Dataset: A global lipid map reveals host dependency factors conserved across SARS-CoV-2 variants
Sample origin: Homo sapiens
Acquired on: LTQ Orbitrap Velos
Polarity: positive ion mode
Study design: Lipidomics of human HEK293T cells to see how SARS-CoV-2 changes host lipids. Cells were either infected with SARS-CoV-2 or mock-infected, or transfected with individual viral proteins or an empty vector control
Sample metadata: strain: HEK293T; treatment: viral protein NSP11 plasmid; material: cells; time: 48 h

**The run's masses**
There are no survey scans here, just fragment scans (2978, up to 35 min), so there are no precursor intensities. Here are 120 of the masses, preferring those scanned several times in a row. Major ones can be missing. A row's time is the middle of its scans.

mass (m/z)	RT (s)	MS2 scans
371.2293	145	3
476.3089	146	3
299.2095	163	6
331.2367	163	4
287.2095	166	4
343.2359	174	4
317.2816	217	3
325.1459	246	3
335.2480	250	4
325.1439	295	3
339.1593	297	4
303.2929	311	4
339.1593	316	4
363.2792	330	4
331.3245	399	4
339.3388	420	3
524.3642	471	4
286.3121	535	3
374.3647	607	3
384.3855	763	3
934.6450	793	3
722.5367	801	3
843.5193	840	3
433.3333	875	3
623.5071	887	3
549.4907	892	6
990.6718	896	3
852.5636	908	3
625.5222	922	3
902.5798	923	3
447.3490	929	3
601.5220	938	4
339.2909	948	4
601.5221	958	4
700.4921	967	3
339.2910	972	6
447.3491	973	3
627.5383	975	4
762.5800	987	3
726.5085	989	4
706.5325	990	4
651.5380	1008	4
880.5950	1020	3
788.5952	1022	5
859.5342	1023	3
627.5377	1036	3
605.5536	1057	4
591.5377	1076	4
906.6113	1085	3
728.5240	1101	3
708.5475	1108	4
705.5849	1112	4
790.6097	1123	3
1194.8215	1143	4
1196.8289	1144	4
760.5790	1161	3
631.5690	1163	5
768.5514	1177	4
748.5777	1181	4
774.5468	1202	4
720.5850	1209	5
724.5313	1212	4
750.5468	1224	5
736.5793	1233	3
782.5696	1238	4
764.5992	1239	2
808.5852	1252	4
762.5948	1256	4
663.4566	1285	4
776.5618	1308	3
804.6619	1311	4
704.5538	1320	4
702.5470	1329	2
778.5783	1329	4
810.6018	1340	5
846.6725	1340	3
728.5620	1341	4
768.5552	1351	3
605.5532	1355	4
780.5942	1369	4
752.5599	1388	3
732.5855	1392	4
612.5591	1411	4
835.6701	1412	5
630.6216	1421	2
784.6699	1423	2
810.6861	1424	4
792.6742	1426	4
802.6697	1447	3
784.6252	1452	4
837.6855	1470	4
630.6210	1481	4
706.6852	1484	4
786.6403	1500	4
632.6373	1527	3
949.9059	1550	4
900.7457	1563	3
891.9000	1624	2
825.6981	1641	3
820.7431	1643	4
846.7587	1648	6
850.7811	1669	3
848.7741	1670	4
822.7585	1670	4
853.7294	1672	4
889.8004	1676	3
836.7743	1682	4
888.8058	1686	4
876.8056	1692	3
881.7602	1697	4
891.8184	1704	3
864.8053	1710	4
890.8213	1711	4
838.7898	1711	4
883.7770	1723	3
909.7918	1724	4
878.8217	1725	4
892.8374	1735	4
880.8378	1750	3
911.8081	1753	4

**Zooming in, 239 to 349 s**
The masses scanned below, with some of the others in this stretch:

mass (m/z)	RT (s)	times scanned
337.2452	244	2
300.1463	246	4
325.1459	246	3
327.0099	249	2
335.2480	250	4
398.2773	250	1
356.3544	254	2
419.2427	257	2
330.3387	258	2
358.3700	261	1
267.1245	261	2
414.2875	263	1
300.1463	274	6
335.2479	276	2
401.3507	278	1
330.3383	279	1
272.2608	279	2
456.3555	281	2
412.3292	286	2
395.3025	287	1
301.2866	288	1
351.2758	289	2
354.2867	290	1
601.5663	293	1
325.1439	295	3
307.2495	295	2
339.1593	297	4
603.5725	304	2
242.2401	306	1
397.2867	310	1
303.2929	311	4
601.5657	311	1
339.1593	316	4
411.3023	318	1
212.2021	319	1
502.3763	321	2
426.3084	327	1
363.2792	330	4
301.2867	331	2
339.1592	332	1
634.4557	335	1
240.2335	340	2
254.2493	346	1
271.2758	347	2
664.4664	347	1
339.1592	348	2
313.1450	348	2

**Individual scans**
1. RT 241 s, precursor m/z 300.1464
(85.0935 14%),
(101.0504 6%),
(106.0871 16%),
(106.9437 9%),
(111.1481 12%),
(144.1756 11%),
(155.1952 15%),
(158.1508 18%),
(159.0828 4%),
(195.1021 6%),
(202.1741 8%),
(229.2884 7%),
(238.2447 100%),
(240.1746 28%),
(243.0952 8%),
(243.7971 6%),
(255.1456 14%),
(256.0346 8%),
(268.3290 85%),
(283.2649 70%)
Low-mass fragments fit 144.1756 C9H22N+, 106.0871 C4H12NO2+.

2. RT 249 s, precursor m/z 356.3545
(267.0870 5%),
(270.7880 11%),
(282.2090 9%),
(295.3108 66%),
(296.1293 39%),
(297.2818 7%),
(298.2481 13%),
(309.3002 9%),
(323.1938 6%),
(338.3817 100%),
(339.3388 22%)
Best ion formula, uncertain: C22H46NO2+. This scan alone may not settle the call. Much of the strong signal is not assigned to this ion.

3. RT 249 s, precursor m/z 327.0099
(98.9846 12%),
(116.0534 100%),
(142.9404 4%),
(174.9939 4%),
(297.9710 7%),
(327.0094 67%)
Best ion formula, uncertain: C9H19Cl3O4P+. This spectrum alone may not be enough to confirm it. Much of the strong signal is not assigned to this ion.

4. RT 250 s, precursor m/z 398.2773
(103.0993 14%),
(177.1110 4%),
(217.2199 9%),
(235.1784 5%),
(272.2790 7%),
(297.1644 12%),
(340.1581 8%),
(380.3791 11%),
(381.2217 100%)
Best ion formula, uncertain: C18H40NO8+. This scan alone may not settle the call. Much of the strong signal is not assigned to this ion.

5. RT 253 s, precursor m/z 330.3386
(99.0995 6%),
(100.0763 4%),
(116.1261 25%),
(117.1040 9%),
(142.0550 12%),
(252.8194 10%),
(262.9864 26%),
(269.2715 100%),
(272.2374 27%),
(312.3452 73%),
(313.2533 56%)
Ion formula C20H44NO2+; adduct and structure open. Much of the strong signal is not assigned to this ion.

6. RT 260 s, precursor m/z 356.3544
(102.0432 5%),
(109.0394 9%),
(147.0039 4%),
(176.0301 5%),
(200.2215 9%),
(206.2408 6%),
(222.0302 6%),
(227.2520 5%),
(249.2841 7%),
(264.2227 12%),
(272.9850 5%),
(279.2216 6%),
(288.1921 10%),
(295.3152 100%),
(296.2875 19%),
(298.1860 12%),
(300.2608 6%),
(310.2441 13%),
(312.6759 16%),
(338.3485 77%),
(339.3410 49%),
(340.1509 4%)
Best ion formula, uncertain: C22H46NO2+. This scan alone may not settle the call. Much of the strong signal is not assigned to this ion.

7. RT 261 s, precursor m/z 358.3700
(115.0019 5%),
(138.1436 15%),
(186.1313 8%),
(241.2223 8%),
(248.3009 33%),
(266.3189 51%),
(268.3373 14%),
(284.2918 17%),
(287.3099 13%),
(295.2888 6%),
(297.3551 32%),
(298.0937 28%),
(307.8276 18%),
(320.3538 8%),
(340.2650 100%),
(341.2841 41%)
Best ion formula, uncertain: C22H48NO2+. Much of the strong signal is not assigned to this ion.

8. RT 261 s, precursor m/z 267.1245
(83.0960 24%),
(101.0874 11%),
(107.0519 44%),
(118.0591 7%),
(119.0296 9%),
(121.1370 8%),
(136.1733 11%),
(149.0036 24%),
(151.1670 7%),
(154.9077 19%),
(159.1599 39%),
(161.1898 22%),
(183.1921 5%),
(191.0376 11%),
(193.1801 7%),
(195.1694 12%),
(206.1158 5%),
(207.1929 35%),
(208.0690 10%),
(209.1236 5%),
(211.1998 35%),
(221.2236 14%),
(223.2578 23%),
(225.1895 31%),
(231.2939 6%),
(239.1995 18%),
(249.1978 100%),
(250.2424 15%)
Ion formula C14H19O5+; adduct and structure open. This scan alone may not settle the call. Much of the strong signal is not assigned to this ion.

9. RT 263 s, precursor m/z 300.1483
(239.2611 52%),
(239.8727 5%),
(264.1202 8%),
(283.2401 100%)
Best ion formula, uncertain: C14H23ClN3O2+. This scan alone may not settle the call. Much of the strong signal is not assigned to this ion.

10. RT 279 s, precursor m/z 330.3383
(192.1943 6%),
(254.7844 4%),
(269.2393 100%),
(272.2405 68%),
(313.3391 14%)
Best ion formula, uncertain: C20H44NO2+. Much of the strong signal is not assigned to this ion.

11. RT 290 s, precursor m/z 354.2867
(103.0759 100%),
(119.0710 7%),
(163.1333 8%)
Best ion formula, uncertain: C17H40NO6+. Likely class: Organooxygen compounds.
Peak formulas, by exact mass:
103.0759 C5H11O2+
119.0710 C5H11O3+
163.1333 C8H19O3+
Structure candidates for C17H36O6 [M+NH4]+, most likely first:
CCCCOCCOCCOCOCCOCCOCCCC 0.50
something else 0.50

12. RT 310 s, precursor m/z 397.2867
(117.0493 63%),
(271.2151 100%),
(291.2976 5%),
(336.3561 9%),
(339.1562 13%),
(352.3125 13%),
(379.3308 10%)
Best ion formula, uncertain: C25H37N2O2+. This scan alone may not settle the call.

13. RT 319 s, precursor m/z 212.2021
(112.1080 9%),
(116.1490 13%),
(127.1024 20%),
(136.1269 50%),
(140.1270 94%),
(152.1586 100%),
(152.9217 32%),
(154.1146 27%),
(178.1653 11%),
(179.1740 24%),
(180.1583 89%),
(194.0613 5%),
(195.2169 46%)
Best ion formula, uncertain: C13H26NO+. This scan alone may not settle the call. Much of the strong signal is not assigned to this ion.

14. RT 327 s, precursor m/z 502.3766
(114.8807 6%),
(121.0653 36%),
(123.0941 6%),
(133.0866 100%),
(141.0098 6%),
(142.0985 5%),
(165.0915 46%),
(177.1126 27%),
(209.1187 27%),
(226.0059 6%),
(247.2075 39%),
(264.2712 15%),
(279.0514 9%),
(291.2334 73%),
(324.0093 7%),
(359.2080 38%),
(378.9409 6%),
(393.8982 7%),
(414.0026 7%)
Tentatively CCCCCCCCCc1ccc(OCCOCCOCCOCCOCCOCCO)cc1 or a related isomer (C27H48O7, [M+NH4]+). Likely class: Benzene and substituted derivatives.
Peak formulas, by exact mass:
121.0653 C8H9O+
165.0915 C10H13O2+
209.1187 C12H17O3+
247.2075 C17H27O+
359.2080 C18H31O7+
Structure candidates for C27H48O7 [M+NH4]+, most likely first:
CCCCCCCCCc1ccc(OCCOCCOCCOCCOCCOCCO)cc1 0.37
CCCCCCC(C)(C)c1ccc(OCCOCCOCCOCCOCCOCCO)cc1 0.29
CCC(C)CCC(CC)c1ccc(OCCOCCOCCOCCOCCOCCO)cc1 0.04
something else 0.30

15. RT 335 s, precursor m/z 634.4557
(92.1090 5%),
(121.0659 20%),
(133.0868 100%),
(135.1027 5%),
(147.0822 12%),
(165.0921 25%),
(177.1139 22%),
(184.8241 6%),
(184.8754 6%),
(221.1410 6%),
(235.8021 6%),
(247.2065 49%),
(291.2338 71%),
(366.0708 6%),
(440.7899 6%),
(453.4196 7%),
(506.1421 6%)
Nonoxynol-9, CCCCCCCCCc1ccc(OCCOCCOCCOCCOCCOCCOCCOCCOCCO)cc1 or a close isomer (C33H60O10, [M+NH4]+). Likely class: Phenol ethers.
Peak formulas, by exact mass:
121.0659 C8H9O+
133.0868 C6H13O3+
135.1027 C6H15O3+
147.0822 C10H11O+
165.0921 C10H13O2+
177.1139 C8H17O4+
247.2065 C17H27O+
291.2338 C19H31O2+
Structure candidates for C33H60O10 [M+NH4]+, most likely first:
Nonoxynol-9, CCCCCCCCCc1ccc(OCCOCCOCCOCCOCCOCCOCCOCCOCCO)cc1 0.37
CCC(C)CC(C)(CC)c1ccc(OCCOCCOCCOCCOCCOCCOCCOCCOCCO)cc1 0.06
CCC(C)CCC(CC)c1ccc(OCCOCCOCCOCCOCCOCCOCCOCCOCCO)cc1 0.05
CCCCCCC(C)(C)c1ccc(OCCOCCOCCOCCOCCOCCOCCOCCOCCO)cc1 0.04
something else 0.48

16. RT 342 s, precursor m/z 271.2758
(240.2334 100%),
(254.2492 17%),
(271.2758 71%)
Ion C16H35N2O+, likely [M+H]+ of C16H34N2O; structure open.
Peak formulas, by exact mass:
240.2334 C15H30NO+
254.2492 C16H32NO+
271.2758 C16H35N2O+ (precursor)
Structure candidates for C16H34N2O [M+H]+, most likely first:
N-[3-(methylamino)propyl]dodecanamide, CCCCCCCCCCCC(=O)NCCCNC 0.08
N-(3-aminopropyl)-N-methyldodecanamide, CCCCCCCCCCCC(=O)N(C)CCCN 0.06
something else 0.86

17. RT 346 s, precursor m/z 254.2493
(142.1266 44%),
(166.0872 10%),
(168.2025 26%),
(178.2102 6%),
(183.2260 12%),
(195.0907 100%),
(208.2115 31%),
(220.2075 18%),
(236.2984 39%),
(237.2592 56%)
Elutes with scan 16, and together they fit one molecule, C16H34N2O, as [M+H]+ there and [M+H-NH3]+ here. That would make the ion C16H32NO+.

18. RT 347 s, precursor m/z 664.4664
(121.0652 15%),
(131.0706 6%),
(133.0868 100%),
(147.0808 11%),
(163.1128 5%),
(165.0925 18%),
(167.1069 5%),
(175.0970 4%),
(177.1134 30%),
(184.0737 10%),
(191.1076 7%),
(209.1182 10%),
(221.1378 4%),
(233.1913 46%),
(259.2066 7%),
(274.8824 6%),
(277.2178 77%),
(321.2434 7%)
Ion C34H66NO11+, likely [M+NH4]+ of C34H62O11; structure open. Likely class: Benzene and substituted derivatives.
Peak formulas, by exact mass:
121.0652 C8H9O+
131.0706 C6H11O3+
133.0868 C6H13O3+
147.0808 C10H11O+
163.1128 C11H15O+
165.0925 C10H13O2+
167.1069 C10H15O2+
175.0970 C8H15O4+
177.1134 C8H17O4+
191.1076 C12H15O2+
209.1182 C12H17O3+
233.1913 C16H25O+
259.2066 C18H27O+
277.2178 C18H29O2+
321.2434 C20H33O3+
Structure candidates for C34H62O11 [M+NH4]+, most likely first:
Oxtoxynol-10, CC(C)(C)CC(C)(C)c1ccc(OCCOCCOCCOCCOCCOCCOCCOCCOCCOCCO)cc1 0.47
CCCCCCCCc1ccc(OCCOCCOCCOCCOCCOCCOCCOCCOCCOCCO)cc1 0.09
CCCCCC(C)(C)c1ccc(OCCOCCOCCOCCOCCOCCOCCOCCOCCOCCO)cc1 0.03
something else 0.41

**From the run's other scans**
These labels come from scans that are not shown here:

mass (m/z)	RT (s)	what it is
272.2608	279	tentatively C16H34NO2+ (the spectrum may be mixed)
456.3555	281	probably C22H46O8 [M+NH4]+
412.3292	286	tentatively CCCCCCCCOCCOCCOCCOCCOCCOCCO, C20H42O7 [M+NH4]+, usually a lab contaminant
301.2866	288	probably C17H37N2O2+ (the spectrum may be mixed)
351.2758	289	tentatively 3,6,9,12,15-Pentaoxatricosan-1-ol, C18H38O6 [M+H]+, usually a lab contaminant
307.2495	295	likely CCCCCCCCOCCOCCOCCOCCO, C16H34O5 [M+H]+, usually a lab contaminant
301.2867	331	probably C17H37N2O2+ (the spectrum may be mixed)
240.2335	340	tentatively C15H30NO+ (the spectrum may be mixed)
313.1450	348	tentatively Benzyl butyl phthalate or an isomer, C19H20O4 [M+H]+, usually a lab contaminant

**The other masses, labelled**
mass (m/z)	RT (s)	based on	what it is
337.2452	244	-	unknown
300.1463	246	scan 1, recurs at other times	unknown (perhaps background, or a peak's tail)
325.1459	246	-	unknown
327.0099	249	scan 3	tentatively C9H19Cl3O4P+ (the spectrum may be mixed)
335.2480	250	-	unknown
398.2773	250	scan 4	tentatively C18H40NO8+ (the spectrum may be mixed)
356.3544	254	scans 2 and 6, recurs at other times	tentatively C22H46NO2+ (the spectrum may be mixed) (perhaps background, or a peak's tail)
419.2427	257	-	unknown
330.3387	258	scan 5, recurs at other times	probably C20H44NO2+ (the spectrum may be mixed) (perhaps background, or a peak's tail)
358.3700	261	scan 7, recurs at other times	tentatively C22H48NO2+ (the spectrum may be mixed) (perhaps background, or a peak's tail)
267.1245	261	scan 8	probably C14H19O5+ (the spectrum may be mixed)
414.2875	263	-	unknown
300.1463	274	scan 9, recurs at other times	tentatively C14H23ClN3O2+ (the spectrum may be mixed) (perhaps background, or a peak's tail)
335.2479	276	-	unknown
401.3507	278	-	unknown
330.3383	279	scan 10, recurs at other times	tentatively C20H44NO2+ (the spectrum may be mixed) (perhaps background, or a peak's tail)
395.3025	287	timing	probably [M+H]+ of the molecule that gives 412.3292 (tentatively CCCCCCCCOCCOCCOCCOCCOCCOCCO), usually a lab contaminant
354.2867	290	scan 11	tentatively C17H40NO6+
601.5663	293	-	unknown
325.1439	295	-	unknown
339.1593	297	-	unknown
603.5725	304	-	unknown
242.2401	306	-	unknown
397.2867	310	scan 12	tentatively C25H37N2O2+
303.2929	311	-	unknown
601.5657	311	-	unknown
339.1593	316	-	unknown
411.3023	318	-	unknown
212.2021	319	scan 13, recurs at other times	tentatively C13H26NO+ (the spectrum may be mixed) (perhaps background, or a peak's tail)
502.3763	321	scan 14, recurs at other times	tentatively CCCCCCCCCc1ccc(OCCOCCOCCOCCOCCOCCO)cc1 or an isomer, C27H48O7 [M+NH4]+, usually a lab contaminant (perhaps background, or a peak's tail)
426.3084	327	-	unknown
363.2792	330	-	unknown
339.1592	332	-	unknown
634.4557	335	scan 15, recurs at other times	Nonoxynol-9 or an isomer, C33H60O10 [M+NH4]+, usually a lab contaminant (perhaps background, or a peak's tail)
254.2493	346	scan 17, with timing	probably [M+H-NH3]+ of the molecule that gives 271.2758 (C16H34N2O)
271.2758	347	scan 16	probably C16H34N2O [M+H]+
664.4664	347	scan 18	probably C34H62O11 [M+NH4]+, in a PEG-type series, so probably a contaminant
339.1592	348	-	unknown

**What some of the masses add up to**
- At 286 s, 2 masses probably come from one molecule, tentatively CCCCCCCCOCCOCCOCCOCCOCCOCCO (C20H42O7), usually a lab contaminant: 412.3292 [M+NH4]+ and 395.3025 [M+H]+.
- At 347 s, 2 masses probably come from one molecule, C16H34N2O: 271.2758 [M+H]+ and 254.2493 [M+H-NH3]+.